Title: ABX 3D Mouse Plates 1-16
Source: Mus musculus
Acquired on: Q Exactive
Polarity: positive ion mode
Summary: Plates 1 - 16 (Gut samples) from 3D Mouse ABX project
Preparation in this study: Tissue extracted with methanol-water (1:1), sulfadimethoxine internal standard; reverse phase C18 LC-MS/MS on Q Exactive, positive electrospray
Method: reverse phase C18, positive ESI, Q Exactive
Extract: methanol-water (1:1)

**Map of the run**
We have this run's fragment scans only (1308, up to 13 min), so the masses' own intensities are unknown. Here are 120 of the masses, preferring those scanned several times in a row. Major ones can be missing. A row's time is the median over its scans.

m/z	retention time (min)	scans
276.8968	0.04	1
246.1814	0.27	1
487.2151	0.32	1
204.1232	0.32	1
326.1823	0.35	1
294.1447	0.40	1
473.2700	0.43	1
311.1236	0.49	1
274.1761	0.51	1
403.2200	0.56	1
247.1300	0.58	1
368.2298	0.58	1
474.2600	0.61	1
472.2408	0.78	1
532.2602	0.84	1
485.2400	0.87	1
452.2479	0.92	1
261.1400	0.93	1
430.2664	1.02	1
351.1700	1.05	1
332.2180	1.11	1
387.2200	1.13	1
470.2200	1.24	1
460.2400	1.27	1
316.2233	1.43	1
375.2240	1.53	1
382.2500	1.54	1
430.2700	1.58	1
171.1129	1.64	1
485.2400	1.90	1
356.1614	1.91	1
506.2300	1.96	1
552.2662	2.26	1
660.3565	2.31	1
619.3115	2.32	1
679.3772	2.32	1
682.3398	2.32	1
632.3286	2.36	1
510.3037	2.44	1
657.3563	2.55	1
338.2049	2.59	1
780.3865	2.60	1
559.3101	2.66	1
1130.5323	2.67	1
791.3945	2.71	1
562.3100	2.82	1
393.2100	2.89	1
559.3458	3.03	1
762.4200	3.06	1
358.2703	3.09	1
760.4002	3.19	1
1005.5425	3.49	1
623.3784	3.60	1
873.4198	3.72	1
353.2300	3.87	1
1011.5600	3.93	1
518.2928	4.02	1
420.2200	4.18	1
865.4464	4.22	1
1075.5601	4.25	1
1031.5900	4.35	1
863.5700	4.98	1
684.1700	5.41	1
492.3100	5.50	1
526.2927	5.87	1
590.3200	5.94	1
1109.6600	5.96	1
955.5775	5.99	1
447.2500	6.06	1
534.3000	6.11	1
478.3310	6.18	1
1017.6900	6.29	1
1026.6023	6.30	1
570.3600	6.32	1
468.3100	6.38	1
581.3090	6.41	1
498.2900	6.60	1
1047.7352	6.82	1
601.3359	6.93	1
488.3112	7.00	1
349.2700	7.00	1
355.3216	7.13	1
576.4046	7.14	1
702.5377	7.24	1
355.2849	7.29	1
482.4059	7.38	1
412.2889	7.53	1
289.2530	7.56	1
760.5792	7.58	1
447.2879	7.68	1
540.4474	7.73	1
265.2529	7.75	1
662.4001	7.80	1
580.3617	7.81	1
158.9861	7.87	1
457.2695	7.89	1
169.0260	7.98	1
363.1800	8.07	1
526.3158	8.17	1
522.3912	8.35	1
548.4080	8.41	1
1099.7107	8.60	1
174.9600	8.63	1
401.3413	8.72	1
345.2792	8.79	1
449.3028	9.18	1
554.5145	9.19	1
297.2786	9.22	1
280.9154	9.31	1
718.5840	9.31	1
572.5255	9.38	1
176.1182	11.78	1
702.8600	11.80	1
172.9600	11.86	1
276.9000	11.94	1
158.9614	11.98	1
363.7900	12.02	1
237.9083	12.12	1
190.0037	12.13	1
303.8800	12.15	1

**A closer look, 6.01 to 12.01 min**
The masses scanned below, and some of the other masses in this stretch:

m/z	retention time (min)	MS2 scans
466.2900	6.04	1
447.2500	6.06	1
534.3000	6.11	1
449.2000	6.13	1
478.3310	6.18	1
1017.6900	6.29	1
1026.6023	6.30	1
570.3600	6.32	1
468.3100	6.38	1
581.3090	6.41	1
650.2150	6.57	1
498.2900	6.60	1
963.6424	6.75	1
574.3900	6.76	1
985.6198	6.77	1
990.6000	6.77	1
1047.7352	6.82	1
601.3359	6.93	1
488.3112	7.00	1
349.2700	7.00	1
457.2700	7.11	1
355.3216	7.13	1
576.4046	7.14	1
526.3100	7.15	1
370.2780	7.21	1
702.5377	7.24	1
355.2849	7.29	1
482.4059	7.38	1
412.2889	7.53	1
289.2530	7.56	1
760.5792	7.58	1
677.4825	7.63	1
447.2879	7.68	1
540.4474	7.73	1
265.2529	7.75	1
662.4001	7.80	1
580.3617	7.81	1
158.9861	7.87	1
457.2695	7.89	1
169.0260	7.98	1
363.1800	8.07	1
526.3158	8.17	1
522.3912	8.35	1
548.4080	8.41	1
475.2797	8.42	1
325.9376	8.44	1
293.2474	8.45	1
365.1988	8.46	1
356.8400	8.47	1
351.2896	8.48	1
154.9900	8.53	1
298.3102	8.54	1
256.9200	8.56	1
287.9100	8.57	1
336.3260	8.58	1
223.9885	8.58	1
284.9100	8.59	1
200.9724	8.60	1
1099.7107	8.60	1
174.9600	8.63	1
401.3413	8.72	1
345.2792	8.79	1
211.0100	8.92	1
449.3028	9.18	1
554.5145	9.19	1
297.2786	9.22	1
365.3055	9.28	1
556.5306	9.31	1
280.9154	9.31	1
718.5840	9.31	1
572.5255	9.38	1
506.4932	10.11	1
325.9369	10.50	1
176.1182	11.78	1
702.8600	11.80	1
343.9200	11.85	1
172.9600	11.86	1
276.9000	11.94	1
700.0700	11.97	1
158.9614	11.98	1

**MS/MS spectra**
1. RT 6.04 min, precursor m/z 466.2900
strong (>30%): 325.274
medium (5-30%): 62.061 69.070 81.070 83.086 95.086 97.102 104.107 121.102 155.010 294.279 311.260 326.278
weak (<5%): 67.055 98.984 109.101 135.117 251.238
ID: Lipid LPE 17:1 (C22H44NO7P, [M+H]+); chains and positions are not fixed. (p = 0.95).
Peak assignments: 325.274 C20H37O3+; 311.260 C19H35O3+; 294.279 C19H36NO+; 251.238 C17H31O+; 155.010 C3H8O5P+; 121.102 C9H13+; 109.101 C8H13+; 104.107 C5H14NO+; 97.102 C7H13+; 95.086 C7H11+; 83.086 C6H11+; 81.070 C6H9+; 69.070 C5H9+; 67.055 C5H7+; 62.061 C2H8NO+

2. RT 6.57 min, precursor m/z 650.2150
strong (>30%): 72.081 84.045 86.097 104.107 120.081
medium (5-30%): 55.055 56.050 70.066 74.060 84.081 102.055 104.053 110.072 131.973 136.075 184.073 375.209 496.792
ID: Small ions: 120.081 C8H10N+, 104.107 C5H14NO+, 102.055 C4H8NO2+, 86.097 C5H12N+, 84.081 C5H10N+, 84.045 C4H6NO+, 74.060 C3H8NO+, 72.081 C4H10N+, 70.066 C4H8N+, 56.050 C3H6N+, 55.055 C4H7+. Possible markers: 120.081 (phenylalanine immonium), 104.107 (choline), 84.045 (glutamate or glutamine fragment).

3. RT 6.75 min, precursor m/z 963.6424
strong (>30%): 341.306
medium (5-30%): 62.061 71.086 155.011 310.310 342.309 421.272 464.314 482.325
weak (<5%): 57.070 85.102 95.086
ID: The ion is C46H97N2O14P2+. (p = 0.96).
Peak assignments: 464.314 C23H47NO6P+; 341.306 C21H41O3+; 310.310 C20H40NO+; 155.011 C3H8O5P+; 71.086 C5H11+; 62.061 C2H8NO+; 57.070 C4H9+

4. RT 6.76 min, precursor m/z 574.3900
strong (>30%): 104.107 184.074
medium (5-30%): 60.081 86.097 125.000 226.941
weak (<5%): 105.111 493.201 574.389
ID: Fragments are those of a lysophosphatidylcholine. Mass fits LPC 22:3, C30H56NO7P, as [M+H]+.
Peak assignments: 574.389 precursor; 184.074 C5H15NO4P+; 125.000 C2H6O4P+; 104.107 C5H14NO+; 86.097 C5H12N+; 60.081 C3H10N+

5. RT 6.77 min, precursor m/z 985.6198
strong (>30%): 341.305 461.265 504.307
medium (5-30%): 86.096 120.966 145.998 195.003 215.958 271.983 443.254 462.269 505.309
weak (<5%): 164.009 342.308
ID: The ion is C46H96N2NaO14P2+. (p = 0.97). Class: Glycerophospholipids.
Peak assignments: 145.998 C2H6NNaO3P+; 86.096 C5H12N+

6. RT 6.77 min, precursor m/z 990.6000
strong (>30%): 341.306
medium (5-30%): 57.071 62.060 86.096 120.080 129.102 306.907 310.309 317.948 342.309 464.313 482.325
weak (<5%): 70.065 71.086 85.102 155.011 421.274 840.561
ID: Small ions: 120.080 C8H10N+, 86.096 C5H12N+, 62.060 C2H8NO+, 57.071 C4H9+.

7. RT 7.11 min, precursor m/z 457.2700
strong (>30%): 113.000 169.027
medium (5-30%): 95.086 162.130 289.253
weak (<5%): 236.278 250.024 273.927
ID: Ion C22H43NaO6P+, likely [M+Na]+ of C22H43O6P; structure open. Another ion of the same compound would help confirm this. (p = 0.91).
Peak assignments: 289.253 C20H33O+; 95.086 C7H11+

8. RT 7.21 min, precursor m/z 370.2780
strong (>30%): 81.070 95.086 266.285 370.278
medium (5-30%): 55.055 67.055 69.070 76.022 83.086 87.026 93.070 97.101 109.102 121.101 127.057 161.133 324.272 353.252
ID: Best ion formula, uncertain: C21H40NO2S+. (p = 0.66).
Peak assignments: 370.278 precursor; 353.252 C21H37O2S+ (NH3 lost); 324.272 C20H38NS+ (CH2O2 lost); 266.285 C18H36N+; 161.133 C12H17+; 127.057 C7H11S+; 121.101 C9H13+; 109.102 C8H13+; 97.101 C7H13+; 95.086 C7H11+; 93.070 C7H9+; 87.026 C4H7S+; 83.086 C6H11+; 81.070 C6H9+; 76.022 C2H6NS+; 69.070 C5H9+; 67.055 C5H7+; 55.055 C4H7+
Possible structures for C21H39NO2S [M+H]+ (probability): CCCCCCCCC=CCCCCCCCC1NC(C(=O)O)CS1 (in silico), p=0.16; none of these, p=0.84

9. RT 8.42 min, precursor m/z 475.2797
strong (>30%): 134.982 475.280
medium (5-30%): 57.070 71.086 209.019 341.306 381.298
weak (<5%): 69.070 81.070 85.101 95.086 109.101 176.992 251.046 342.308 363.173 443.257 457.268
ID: [M+Na]+ of C22H45O7P; a weak lead is CCCCCCCCCCCCCCCCCC(=O)OCC(O)COP(=O)(O)OC or something close to it. (p = 0.58). Class: Glycerophospholipids.
Peak assignments: 475.280 precursor; 457.268 C22H43NaO6P+ (H2O lost); 381.298 C21H42NaO4+ (CH3O3P lost); 341.306 C21H41O3+; 209.019 C4H11NaO6P+; 176.992 C3H7NaO5P+; 134.982 CH5NaO4P+; 95.086 C7H11+; 85.101 C6H13+; 71.086 C5H11+; 57.070 C4H9+

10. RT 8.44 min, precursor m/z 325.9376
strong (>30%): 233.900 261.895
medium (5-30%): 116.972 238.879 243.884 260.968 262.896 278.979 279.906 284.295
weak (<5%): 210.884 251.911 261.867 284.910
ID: Likely inorganic or metal-containing ion. (p = 0.80)

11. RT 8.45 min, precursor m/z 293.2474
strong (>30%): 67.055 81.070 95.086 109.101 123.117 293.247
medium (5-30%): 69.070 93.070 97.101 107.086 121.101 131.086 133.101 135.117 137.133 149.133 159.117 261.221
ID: Tentatively the lipid FA 18:3 methyl ester (C19H32O2, [M+H]+). (p = 0.59).
Peak assignments: 293.247 precursor; 261.221 C18H29O+ (CH4O lost); 159.117 C12H15+; 149.133 C11H17+; 137.133 C10H17+; 135.117 C10H15+; 133.101 C10H13+; 131.086 C10H11+; 123.117 C9H15+; 121.101 C9H13+; 109.101 C8H13+; 107.086 C8H11+; 97.101 C7H13+; 95.086 C7H11+; 93.070 C7H9+; 81.070 C6H9+; 69.070 C5H9+; 67.055 C5H7+

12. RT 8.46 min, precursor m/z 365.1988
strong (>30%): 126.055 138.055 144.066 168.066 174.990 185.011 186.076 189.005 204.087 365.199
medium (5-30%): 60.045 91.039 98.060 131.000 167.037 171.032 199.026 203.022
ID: Likely metal adduct ion. A better scan would help confirm this. (p = 0.69)

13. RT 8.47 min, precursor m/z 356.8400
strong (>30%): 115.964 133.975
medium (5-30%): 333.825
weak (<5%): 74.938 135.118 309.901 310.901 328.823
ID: Likely inorganic or metal-containing ion. (p = 0.80)

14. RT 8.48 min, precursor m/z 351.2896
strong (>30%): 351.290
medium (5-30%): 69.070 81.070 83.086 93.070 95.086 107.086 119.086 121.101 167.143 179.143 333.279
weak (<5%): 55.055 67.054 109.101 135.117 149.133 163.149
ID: [M+H]+ of C22H38O3; a weak lead is 3,4-Dimethyl-5-pentyl-2-furanundecanoic acid, CCCCCc1oc(CCCCCCCCCCC(=O)O)c(C)c1C or something close to it. (p = 0.63).
Peak assignments: 351.290 precursor; 333.279 C22H37O2+ (H2O lost); 179.143 C12H19O+; 167.143 C11H19O+; 163.149 C12H19+; 149.133 C11H17+; 135.117 C10H15+; 121.101 C9H13+; 119.086 C9H11+; 109.101 C8H13+; 107.086 C8H11+; 95.086 C7H11+; 93.070 C7H9+; 83.086 C6H11+; 81.070 C6H9+; 69.070 C5H9+; 67.054 C5H7+; 55.055 C4H7+

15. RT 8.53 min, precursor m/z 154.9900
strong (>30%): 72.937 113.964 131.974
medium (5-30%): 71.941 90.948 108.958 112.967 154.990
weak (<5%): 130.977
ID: Likely inorganic or metal-containing ion. (p = 0.80)

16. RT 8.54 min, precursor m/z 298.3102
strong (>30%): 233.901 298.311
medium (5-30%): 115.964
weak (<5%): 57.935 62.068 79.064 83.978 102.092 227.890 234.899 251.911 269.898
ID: Likely inorganic or metal-containing ion. (p = 0.80)

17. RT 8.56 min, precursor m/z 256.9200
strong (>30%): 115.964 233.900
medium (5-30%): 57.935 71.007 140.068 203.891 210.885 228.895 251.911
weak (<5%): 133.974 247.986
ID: Likely inorganic or metal-containing ion. (p = 0.80)

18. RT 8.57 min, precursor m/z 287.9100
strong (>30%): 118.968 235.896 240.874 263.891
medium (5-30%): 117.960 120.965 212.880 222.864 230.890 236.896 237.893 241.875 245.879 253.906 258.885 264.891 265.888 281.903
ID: Likely inorganic or metal-containing ion. (p = 0.80)

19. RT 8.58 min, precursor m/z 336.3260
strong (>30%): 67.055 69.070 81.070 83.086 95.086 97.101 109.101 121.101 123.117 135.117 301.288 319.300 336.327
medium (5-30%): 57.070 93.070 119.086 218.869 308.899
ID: Tentatively the lipid FA 22:2 amide (C22H41NO, [M+H]+). (p = 0.90).
Peak assignments: 336.327 precursor; 319.300 C22H39O+ (NH3 lost); 301.288 C22H37+ (H2O + NH3 lost); 135.117 C10H15+; 123.117 C9H15+; 121.101 C9H13+; 119.086 C9H11+; 109.101 C8H13+; 97.101 C7H13+; 95.086 C7H11+; 93.070 C7H9+; 83.086 C6H11+; 81.070 C6H9+; 69.070 C5H9+; 67.055 C5H7+; 57.070 C4H9+

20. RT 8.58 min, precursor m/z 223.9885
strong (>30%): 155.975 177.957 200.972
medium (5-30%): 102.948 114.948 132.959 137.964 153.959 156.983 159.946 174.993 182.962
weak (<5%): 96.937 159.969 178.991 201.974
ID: Likely inorganic or metal-containing ion. (p = 0.80)

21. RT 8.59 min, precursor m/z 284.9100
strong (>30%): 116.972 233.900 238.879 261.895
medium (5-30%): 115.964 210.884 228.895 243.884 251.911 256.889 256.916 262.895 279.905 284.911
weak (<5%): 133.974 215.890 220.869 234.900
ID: Likely inorganic or metal-containing ion. (p = 0.80)

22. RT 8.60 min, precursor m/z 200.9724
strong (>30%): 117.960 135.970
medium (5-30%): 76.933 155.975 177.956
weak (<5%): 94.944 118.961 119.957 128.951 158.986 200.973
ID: Likely inorganic or metal-containing ion. (p = 0.80)

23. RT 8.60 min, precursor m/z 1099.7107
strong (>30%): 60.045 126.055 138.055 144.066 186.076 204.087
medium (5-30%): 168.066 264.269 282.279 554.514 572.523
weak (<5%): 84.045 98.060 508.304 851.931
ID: Ion C54H103N2O20+, likely [M+H]+ of C54H102N2O20; structure open. (p = 0.79).
Peak assignments: 282.279 C18H36NO+; 264.269 C18H34N+; 204.087 C8H14NO5+; 186.076 C8H12NO4+; 168.066 C8H10NO3+; 144.066 C6H10NO3+; 138.055 C7H8NO2+; 126.055 C6H8NO2+; 60.045 C2H6NO+

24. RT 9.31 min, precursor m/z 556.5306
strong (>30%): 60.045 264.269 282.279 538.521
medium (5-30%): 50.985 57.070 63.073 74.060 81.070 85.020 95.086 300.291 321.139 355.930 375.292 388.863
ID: The ion is C34H70NO4+. (p = 1.00). Class: Sphingolipids.
Peak assignments: 538.521 C34H68NO3+ (H2O lost); 300.291 C18H38NO2+; 282.279 C18H36NO+; 264.269 C18H34N+; 95.086 C7H11+; 81.070 C6H9+; 74.060 C3H8NO+; 60.045 C2H6NO+; 57.070 C4H9+

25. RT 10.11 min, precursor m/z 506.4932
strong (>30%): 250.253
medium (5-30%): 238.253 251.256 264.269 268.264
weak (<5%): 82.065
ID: Ion C33H64NO2+, likely [M+H-H2O]+ of C33H65NO3; structure open. (p = 0.98). Class: Sphingolipids.
Peak assignments: 268.264 C17H34NO+; 264.269 C18H34N+; 250.253 C17H32N+; 238.253 C16H32N+; 82.065 C5H8N+

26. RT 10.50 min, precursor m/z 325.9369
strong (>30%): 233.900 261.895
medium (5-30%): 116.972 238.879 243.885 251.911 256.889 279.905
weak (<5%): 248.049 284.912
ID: Likely inorganic or metal-containing ion. (p = 0.80)

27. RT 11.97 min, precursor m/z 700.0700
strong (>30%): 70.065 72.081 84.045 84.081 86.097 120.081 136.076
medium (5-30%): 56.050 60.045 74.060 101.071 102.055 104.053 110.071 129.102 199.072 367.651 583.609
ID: Small ions: 136.076 C8H10NO+, 120.081 C8H10N+, 110.071 C5H8N3+, 102.055 C4H8NO2+, 101.071 C4H9N2O+, 86.097 C5H12N+, 84.081 C5H10N+, 84.045 C4H6NO+, 74.060 C3H8NO+, 72.081 C4H10N+, 70.065 C4H8N+, 60.045 C2H6NO+, 56.050 C3H6N+. Possible markers: 136.076 (tyrosine immonium), 120.081 (phenylalanine immonium), 86.097 (leucine or isoleucine immonium).

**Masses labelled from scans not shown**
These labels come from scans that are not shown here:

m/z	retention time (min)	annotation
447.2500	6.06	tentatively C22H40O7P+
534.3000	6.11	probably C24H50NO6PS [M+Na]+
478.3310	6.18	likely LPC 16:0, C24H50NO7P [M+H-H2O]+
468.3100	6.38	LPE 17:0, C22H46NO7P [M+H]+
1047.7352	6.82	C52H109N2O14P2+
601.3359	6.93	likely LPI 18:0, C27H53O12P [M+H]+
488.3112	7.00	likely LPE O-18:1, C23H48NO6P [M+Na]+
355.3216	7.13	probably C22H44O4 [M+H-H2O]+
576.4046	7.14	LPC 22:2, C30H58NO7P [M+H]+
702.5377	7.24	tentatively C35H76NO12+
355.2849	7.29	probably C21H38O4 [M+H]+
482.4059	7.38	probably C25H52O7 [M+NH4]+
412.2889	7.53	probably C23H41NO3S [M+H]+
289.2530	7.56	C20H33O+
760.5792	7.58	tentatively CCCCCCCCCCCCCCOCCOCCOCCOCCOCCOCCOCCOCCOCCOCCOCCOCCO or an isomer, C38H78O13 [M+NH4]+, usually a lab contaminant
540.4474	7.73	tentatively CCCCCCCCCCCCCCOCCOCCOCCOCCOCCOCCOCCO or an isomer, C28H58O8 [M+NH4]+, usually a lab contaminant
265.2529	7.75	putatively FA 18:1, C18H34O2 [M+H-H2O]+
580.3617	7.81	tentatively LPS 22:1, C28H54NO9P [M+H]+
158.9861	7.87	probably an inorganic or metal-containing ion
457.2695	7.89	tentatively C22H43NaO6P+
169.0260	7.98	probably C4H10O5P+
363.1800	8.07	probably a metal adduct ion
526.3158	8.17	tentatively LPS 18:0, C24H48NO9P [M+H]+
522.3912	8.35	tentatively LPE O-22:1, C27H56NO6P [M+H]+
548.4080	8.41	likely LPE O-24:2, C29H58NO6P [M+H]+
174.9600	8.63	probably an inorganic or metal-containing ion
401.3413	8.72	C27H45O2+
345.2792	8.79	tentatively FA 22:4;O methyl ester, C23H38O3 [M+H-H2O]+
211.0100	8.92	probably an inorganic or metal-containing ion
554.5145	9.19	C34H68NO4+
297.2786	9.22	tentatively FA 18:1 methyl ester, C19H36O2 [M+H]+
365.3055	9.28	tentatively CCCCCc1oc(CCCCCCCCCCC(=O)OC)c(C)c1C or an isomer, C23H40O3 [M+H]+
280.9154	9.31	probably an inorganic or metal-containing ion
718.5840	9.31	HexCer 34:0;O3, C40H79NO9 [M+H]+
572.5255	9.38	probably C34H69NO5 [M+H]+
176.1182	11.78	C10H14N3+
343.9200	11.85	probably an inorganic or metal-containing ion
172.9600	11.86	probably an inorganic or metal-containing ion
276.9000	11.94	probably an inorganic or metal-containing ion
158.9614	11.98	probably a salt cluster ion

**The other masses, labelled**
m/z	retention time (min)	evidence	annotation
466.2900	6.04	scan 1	LPE 17:1, C22H44NO7P [M+H]+
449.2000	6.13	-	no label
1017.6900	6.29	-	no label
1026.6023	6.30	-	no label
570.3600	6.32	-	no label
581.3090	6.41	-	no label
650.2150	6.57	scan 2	no label
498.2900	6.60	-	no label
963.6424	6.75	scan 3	C46H97N2O14P2+
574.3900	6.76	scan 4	LPC 22:3, C30H56NO7P [M+H]+
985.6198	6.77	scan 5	C46H96N2NaO14P2+
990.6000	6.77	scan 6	no label
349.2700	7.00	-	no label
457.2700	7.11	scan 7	probably C22H43O6P [M+Na]+
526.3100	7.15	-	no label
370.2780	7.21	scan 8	tentatively C21H40NO2S+
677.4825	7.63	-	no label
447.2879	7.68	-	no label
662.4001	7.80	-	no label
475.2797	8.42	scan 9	tentatively CCCCCCCCCCCCCCCCCC(=O)OCC(O)COP(=O)(O)OC or an isomer, C22H45O7P [M+Na]+
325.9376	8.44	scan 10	probably an inorganic or metal-containing ion
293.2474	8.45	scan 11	tentatively FA 18:3 methyl ester, C19H32O2 [M+H]+
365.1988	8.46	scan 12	probably a metal adduct ion
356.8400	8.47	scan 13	probably an inorganic or metal-containing ion
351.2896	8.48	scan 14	tentatively 3,4-Dimethyl-5-pentyl-2-furanundecanoic acid or an isomer, C22H38O3 [M+H]+
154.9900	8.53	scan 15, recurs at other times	probably an inorganic or metal-containing ion (perhaps background, or a peak's tail)
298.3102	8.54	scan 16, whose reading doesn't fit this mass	no label
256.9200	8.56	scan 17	probably an inorganic or metal-containing ion
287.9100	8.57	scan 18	probably an inorganic or metal-containing ion
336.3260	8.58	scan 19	tentatively FA 22:2 amide, C22H41NO [M+H]+, usually a lab contaminant
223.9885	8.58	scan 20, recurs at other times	probably an inorganic or metal-containing ion (perhaps background, or a peak's tail)
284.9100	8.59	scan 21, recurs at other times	probably an inorganic or metal-containing ion (perhaps background, or a peak's tail)
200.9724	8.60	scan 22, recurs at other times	probably an inorganic or metal-containing ion (perhaps background, or a peak's tail)
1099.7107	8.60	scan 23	probably C54H102N2O20 [M+H]+
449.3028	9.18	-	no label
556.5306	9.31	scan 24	C34H70NO4+
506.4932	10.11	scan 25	probably C33H65NO3 [M+H-H2O]+
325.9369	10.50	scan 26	probably an inorganic or metal-containing ion
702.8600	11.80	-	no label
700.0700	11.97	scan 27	no label